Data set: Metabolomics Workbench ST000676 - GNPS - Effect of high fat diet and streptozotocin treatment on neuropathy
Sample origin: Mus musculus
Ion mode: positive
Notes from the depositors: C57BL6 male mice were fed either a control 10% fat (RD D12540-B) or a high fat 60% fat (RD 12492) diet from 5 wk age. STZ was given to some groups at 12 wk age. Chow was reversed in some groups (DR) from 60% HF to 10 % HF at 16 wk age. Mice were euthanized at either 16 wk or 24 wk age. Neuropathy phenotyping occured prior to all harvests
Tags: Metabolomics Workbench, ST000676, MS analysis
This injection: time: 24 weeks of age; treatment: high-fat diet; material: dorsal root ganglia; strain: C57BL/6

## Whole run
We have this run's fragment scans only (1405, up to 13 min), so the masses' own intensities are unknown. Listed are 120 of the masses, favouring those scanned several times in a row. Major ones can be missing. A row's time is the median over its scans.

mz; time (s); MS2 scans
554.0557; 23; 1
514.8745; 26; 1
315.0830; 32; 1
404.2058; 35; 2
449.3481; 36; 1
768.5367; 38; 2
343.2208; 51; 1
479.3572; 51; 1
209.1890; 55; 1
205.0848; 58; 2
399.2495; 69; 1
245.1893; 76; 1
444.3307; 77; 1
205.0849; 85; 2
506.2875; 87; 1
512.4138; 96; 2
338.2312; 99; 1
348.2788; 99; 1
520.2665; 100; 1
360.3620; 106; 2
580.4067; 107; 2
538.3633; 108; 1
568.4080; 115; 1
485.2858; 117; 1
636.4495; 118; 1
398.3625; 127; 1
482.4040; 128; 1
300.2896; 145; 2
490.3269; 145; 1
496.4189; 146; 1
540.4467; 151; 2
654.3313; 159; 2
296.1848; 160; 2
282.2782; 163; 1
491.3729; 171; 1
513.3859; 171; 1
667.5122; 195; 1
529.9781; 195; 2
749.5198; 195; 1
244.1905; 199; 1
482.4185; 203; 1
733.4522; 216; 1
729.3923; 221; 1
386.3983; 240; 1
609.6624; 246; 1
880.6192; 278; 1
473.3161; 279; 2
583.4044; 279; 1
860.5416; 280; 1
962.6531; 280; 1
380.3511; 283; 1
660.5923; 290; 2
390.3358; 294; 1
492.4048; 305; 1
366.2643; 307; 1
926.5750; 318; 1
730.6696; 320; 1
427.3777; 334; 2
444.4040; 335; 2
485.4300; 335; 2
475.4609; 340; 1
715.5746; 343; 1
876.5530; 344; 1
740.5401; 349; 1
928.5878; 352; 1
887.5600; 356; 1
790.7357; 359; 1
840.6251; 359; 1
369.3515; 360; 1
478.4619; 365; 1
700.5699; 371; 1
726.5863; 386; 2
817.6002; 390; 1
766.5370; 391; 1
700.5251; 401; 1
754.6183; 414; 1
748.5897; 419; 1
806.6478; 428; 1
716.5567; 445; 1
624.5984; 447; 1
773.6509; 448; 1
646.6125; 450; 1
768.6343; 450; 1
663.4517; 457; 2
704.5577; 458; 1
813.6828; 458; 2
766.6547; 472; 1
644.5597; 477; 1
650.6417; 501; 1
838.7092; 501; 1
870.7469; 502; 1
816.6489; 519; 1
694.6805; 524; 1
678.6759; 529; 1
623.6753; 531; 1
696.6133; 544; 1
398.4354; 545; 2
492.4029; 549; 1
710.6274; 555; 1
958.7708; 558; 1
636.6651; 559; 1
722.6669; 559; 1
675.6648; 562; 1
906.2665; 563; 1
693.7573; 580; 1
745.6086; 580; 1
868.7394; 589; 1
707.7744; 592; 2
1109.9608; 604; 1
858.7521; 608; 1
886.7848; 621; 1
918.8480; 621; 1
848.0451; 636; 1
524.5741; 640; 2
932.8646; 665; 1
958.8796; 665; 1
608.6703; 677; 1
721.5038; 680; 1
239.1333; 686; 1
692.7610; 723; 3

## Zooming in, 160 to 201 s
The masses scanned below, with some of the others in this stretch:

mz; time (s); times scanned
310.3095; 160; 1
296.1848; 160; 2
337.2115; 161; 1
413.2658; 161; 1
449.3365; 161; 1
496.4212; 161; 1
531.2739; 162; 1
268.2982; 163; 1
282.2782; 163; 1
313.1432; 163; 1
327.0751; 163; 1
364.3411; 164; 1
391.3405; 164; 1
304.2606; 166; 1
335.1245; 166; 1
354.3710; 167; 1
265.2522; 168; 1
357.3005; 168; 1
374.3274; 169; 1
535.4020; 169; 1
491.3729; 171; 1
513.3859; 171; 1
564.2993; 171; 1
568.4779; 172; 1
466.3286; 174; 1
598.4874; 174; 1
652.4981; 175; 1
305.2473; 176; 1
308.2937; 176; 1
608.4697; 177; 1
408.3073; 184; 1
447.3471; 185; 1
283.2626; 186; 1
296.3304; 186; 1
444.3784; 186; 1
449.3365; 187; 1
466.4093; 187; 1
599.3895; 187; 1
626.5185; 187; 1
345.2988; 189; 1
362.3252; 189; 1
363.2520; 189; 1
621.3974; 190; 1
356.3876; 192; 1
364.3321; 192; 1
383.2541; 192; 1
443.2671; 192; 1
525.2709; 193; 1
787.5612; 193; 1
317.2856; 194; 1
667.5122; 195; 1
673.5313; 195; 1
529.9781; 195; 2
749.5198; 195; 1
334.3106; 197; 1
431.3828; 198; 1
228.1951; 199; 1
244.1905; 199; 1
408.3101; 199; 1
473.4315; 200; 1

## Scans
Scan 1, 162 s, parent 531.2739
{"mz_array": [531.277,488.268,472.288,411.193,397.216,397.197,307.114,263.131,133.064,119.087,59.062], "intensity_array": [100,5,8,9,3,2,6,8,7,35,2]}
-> Ion formula probably C33H39O6+. Another ion of the same compound would help confirm this.

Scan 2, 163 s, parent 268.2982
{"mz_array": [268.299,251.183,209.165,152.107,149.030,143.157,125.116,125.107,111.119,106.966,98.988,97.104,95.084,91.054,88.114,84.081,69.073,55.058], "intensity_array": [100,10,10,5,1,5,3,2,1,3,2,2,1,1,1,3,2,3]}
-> Ion formula probably C18H38N+.

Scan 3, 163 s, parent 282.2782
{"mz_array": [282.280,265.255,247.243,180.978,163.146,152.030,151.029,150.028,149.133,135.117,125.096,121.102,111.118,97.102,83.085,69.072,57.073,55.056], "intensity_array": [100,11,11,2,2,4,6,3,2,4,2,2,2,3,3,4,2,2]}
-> Likely formula C18H35NO ([M+H]+, ion C18H36NO+).

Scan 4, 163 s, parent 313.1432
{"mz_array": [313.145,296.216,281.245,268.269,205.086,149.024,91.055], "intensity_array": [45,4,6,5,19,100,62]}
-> Likely Benzyl butyl phthalate, CCCCOC(=O)c1ccccc1C(=O)OCc1ccccc1 or a close isomer (C19H20O4, [M+H]+). (p = 0.71).
Peaks:
- 91.055 C7H7+
- 149.024 C8H5O3+ loss of C11H16O
- 205.086 C12H13O3+ loss of C7H8O
- 313.145 C19H21O4+ precursor

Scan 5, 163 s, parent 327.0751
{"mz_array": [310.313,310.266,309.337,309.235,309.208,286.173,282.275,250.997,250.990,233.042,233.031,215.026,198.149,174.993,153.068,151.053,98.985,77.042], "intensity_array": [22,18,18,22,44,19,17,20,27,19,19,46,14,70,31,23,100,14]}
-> No formula scored well. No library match.

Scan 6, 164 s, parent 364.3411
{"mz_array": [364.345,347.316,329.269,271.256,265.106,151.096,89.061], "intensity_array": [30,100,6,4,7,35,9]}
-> Likely formula C20H42O4 ([M+NH4]+, ion C20H46NO4+). A better scan would help confirm this. (p = 0.87).
Peaks:
- 151.096 C6H15O4+
- 347.316 C20H43O4+ loss of NH3
- 364.345 C20H46NO4+ precursor
Chance of each structure for C20H42O4 [M+NH4]+:
- 41% 2-[2-(2-tetradecoxyethoxy)ethoxy]ethanol, CCCCCCCCCCCCCCOCCOCCOCCO
- 59% something else

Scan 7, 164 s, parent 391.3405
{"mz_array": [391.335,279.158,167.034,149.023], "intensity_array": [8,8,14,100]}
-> Ion formula probably C22H47O5+. Another ion of the same compound would help confirm this.

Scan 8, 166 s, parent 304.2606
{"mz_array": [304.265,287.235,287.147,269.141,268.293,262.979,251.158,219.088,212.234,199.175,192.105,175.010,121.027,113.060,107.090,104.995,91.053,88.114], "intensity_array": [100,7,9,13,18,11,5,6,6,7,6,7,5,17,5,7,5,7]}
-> Elutes with scan 3, and the two masses fit one molecule, C18H35NO, as [M+H]+ there and [M+Na]+ here. Going by this scan only: Precursor loses NH3 to 287.235. Fragments with one fitting formula: 91.053 C7H7+. Commonly read as 91.053 (benzyl or tropylium), though other structures fit. No formula scored well. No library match.

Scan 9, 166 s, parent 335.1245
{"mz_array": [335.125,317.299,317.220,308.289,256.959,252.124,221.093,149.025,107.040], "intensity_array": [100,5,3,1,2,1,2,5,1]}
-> Ion formula probably C19H20NaO4+. A better scan would help confirm this.

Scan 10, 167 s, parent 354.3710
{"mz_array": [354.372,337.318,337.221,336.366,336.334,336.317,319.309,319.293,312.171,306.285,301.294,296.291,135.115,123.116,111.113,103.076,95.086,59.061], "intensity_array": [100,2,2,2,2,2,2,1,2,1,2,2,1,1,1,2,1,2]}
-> Ion formula probably C23H48NO+. A better scan would help confirm this.

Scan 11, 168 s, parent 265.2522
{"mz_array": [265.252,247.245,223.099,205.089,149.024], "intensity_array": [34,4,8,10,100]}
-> Ion formula probably C18H33O+. Another ion of the same compound would help confirm this. Much of the strong signal is not assigned to this ion.

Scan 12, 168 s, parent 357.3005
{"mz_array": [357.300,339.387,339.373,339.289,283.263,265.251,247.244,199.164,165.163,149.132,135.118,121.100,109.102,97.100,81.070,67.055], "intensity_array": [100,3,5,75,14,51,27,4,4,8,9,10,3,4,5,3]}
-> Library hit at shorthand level: MG 18:1 | C21H40O4 | [M+H]+.
Peaks:
- 81.070 C6H9+
- 97.100 C7H13+
- 121.100 C9H13+
- 149.132 C11H17+
- 165.163 C12H21+ loss of C9H20O4
- 265.251 C18H33O+ loss of C3H8O3
- 283.263 C18H35O2+ loss of C3H6O2
- 339.289 C21H39O3+ loss of H2O
- 357.300 C21H41O4+ precursor

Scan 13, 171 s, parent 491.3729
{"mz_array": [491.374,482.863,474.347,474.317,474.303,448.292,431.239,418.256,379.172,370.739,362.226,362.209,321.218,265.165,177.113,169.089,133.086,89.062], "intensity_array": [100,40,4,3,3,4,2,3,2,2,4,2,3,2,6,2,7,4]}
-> Precursor loses NH3 to 474.347. Fragments with one fitting formula: 133.086 C6H13O3+. Commonly read as 133.086 (polyethylene glycol unit), though other structures fit. No formula scored well. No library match.

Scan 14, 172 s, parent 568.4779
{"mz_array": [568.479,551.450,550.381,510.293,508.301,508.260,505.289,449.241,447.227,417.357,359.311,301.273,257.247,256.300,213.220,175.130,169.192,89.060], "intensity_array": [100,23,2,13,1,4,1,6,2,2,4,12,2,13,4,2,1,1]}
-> Ion formula probably C30H66NO8+. A better scan would help confirm this. (p = 0.71).
Peaks:
- 213.220 C14H29O+
- 256.300 C17H38N+
- 257.247 C16H33O2+
- 301.273 C18H37O3+
- 551.450 C30H63O8+ loss of NH3
- 568.479 C30H66NO8+ precursor

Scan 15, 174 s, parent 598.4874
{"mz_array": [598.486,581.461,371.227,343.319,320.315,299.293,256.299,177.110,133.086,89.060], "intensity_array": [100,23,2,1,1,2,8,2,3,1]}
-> Ion formula probably C31H68NO9+. (p = 0.81).
Peaks:
- 256.299 C17H38N+
- 299.293 C19H39O2+
- 371.227 C16H35O9+
- 581.461 C31H65O9+ loss of NH3
- 598.486 C31H68NO9+ precursor

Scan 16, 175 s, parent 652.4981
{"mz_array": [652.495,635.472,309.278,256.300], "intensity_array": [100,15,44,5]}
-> Likely formula C34H66O10 ([M+NH4]+, ion C34H70NO10+). (p = 0.98).
Peaks:
- 256.300 C17H38N+
- 309.278 C20H37O2+
- 635.472 C34H67O10+ loss of NH3
- 652.495 C34H70NO10+ precursor
Chance of each structure for C34H66O10 [M+NH4]+:
- 46% CCCCCCCCC=CCCCCCCCC(=O)OCCOCCOCCOCCOCCOCCOCCOCCO
- 54% something else

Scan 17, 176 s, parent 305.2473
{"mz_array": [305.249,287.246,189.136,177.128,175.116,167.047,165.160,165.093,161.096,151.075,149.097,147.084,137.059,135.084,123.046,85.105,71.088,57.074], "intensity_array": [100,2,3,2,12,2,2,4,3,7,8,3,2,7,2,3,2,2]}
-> Likely formula C20H32O2 ([M+H]+, ion C20H33O2+).

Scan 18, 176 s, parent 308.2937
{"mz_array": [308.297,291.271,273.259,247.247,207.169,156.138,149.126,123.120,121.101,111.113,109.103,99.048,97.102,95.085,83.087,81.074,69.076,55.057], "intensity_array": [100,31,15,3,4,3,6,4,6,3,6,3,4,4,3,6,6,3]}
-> Fragments with one fitting formula: 121.101 C9H13+, 95.085 C7H11+. No formula scored well. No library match.

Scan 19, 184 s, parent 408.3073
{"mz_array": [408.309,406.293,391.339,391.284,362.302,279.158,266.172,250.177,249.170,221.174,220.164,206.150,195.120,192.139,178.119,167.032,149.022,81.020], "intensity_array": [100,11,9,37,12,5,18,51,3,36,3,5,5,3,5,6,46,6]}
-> Ion formula probably C24H42NO4+. A better scan would help confirm this. (p = 0.70).
Peaks:
- 149.022 C8H5O3+
- 192.139 C12H18NO+
- 221.174 C11H25O4+ loss of C13H17N
- 279.158 C16H23O4+ loss of C8H19N
- 391.284 C24H39O4+ loss of NH3
- 408.309 C24H42NO4+ precursor
Chance of each structure for C24H38O4 [M+NH4]+:
- 26% Bis(2-ethylhexyl) terephthalate, CCCCC(CC)COC(=O)c1ccc(C(=O)OCC(CC)CCCC)cc1
- 6% bis(2-ethylhexyl) benzene-1,3-dicarboxylate, CCCCC(CC)COC(=O)c1cccc(C(=O)OCC(CC)CCCC)c1
- 4% dioctyl benzene-1,4-dicarboxylate, CCCCCCCCOC(=O)c1ccc(C(=O)OCCCCCCCC)cc1
- 3% bis(6-methylheptyl) benzene-1,3-dicarboxylate, CC(C)CCCCCOC(=O)c1cccc(C(=O)OCCCCCC(C)C)c1
- 61% something else

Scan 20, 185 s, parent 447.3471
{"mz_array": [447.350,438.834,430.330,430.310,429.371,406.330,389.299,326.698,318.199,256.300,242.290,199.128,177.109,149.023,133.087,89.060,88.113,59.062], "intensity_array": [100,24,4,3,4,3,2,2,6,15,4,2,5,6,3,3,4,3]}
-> Fragments with one fitting formula: 133.087 C6H13O3+, 89.060 C4H9O2+. No formula scored well. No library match.

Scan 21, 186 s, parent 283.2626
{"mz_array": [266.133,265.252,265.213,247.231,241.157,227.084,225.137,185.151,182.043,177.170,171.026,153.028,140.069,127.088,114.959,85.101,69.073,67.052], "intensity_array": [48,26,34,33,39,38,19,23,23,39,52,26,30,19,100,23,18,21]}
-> Ion formula probably C18H35O2+.

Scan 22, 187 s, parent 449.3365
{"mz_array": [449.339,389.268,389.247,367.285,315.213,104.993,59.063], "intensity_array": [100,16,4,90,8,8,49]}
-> Ion formula probably C26H45N2O4+. Another ion of the same compound would help confirm this. (p = 0.84).
Peaks:
- 367.285 C22H39O4+ loss of C4H6N2
- 389.268 C24H37O4+ loss of C2H8N2
- 449.339 C26H45N2O4+ precursor

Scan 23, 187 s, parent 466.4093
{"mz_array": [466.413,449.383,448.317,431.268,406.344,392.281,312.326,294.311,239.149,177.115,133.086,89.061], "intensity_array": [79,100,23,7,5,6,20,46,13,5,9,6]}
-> Tentatively CCCCCCCCCCCCCCCOCCOCCOCCOCCOCCO or a related isomer (C25H52O6, [M+NH4]+). (p = 0.55).
Peaks:
- 239.149 C10H23O6+
- 449.383 C25H53O6+ loss of NH3
- 466.413 C25H56NO6+ precursor

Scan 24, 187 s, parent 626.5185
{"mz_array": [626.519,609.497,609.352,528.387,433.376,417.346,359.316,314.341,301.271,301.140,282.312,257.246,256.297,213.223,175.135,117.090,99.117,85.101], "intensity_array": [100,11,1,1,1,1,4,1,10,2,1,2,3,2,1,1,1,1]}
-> Fragments with one fitting formula: 99.117 C7H15+, 85.101 C6H13+. No formula scored well. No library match.

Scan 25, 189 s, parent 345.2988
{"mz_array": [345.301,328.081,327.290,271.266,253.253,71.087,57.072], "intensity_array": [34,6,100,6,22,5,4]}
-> A weak lead: MG 17:0, C20H40O4, [M+H]+. (p = 0.62).
Peaks:
- 253.253 C17H33O+ loss of C3H8O3
- 327.290 C20H39O3+ loss of H2O
- 345.301 C20H41O4+ precursor

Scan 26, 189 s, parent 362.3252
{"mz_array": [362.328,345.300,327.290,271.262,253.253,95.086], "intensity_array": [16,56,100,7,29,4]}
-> Elutes with scan 25, and the two masses fit one molecule, C20H40O4, as [M+H]+ there and [M+NH4]+ here. Probably MG 17:0, C20H40O4, as [M+NH4]+. (p = 0.83).
Peaks:
- 253.253 C17H33O+
- 271.262 C17H35O2+ loss of C3H9NO2
- 327.290 C20H39O3+ loss of H2O + NH3
- 345.300 C20H41O4+ loss of NH3
- 362.328 C20H44NO4+ precursor

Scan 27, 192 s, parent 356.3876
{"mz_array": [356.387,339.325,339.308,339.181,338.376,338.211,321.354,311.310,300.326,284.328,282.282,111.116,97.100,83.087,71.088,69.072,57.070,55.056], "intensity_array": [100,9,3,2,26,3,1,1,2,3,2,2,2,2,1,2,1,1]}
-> Likely formula C23H49NO ([M+H]+, ion C23H50NO+). (p = 0.93).
Peaks:
- 57.070 C4H9+
- 97.100 C7H13+
- 111.116 C8H15+
- 300.326 C19H42NO+ loss of C4H8
- 338.376 C23H48N+ loss of H2O
- 356.387 C23H50NO+ precursor
Chance of each structure for C23H49NO [M+H]+:
- 7% 23-aminotricosan-1-ol, NCCCCCCCCCCCCCCCCCCCCCCCO
- 3% 1-aminotricosan-2-ol, CCCCCCCCCCCCCCCCCCCCCC(O)CN
- 90% something else

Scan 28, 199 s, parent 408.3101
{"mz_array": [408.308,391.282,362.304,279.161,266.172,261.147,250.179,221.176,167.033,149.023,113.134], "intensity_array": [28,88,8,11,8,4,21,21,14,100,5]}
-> Composition C24H42NO4+; not identified further. (p = 0.99).
Peaks:
- 149.023 C8H5O3+
- 167.033 C8H7O4+
- 221.176 C11H25O4+ loss of C13H17N
- 250.179 C15H24NO2+ loss of C9H18O2
- 362.304 C23H40NO2+ loss of CH2O2
- 391.282 C24H39O4+ loss of NH3
- 408.308 C24H42NO4+ precursor

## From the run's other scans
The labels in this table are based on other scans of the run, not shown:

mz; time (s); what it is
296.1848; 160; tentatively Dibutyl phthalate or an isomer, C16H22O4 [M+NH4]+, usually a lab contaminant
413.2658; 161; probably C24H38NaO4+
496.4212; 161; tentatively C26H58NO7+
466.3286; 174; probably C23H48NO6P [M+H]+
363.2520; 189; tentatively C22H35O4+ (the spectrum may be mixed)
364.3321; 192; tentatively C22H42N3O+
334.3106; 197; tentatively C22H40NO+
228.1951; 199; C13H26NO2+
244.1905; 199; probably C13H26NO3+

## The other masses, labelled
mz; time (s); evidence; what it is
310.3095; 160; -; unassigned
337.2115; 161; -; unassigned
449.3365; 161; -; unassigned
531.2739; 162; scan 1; tentatively C33H39O6+
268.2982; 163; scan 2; tentatively C18H38N+
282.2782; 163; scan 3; probably C18H35NO [M+H]+
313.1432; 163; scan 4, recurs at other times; likely Benzyl butyl phthalate or an isomer, C19H20O4 [M+H]+, usually a lab contaminant (perhaps background, or a peak's tail)
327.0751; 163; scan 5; unassigned
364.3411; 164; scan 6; probably C20H42O4 [M+NH4]+
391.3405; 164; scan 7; tentatively C22H47O5+
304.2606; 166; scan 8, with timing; probably [M+Na]+ of the molecule that gives 282.2782 (C18H35NO)
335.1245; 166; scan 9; tentatively C19H20NaO4+
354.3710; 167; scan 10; tentatively C23H48NO+
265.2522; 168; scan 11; tentatively C18H33O+ (the spectrum may be mixed)
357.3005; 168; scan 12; putatively MG 18:1, C21H40O4 [M+H]+
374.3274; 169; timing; probably [M+NH4]+ of the molecule that gives 357.3005 (putatively MG 18:1)
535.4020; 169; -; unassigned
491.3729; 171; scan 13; unassigned
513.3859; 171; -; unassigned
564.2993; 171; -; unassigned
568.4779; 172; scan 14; tentatively C30H66NO8+
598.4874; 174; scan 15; tentatively C31H68NO9+
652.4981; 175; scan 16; probably C34H66O10 [M+NH4]+
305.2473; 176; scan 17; probably C20H32O2 [M+H]+
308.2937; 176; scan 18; unassigned
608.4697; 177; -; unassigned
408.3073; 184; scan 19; tentatively C24H42NO4+
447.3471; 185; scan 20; unassigned
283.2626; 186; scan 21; tentatively C18H35O2+
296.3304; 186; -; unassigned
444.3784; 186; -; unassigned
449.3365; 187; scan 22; tentatively C26H45N2O4+
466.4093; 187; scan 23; tentatively CCCCCCCCCCCCCCCOCCOCCOCCOCCOCCO or an isomer, C25H52O6 [M+NH4]+, usually a lab contaminant
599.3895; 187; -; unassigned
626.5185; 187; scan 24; unassigned
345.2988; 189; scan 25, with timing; probably [M+H]+ of the molecule that gives 362.3252 (likely MG 17:0)
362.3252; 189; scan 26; likely MG 17:0, C20H40O4 [M+NH4]+
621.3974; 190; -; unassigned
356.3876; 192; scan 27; probably C23H49NO [M+H]+
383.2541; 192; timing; probably [M+K]+ of the molecule that gives 362.3252 (likely MG 17:0)
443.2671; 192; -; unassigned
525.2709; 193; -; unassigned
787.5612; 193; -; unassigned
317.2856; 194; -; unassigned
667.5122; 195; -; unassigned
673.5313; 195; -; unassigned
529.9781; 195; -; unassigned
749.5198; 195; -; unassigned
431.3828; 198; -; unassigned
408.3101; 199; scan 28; C24H42NO4+
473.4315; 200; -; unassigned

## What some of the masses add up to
- At 163 s, 2 masses probably come from one molecule, C18H35NO: 282.2782 [M+H]+ and 304.2606 [M+Na]+.
- At 168 s, 2 masses probably come from one molecule, putatively MG 18:1 (C21H40O4): 357.3005 [M+H]+ and 374.3274 [M+NH4]+.
- At 189 s, 3 masses probably come from one molecule, likely MG 17:0 (C20H40O4): 362.3252 [M+NH4]+, 345.2988 [M+H]+ and 383.2541 [M+K]+.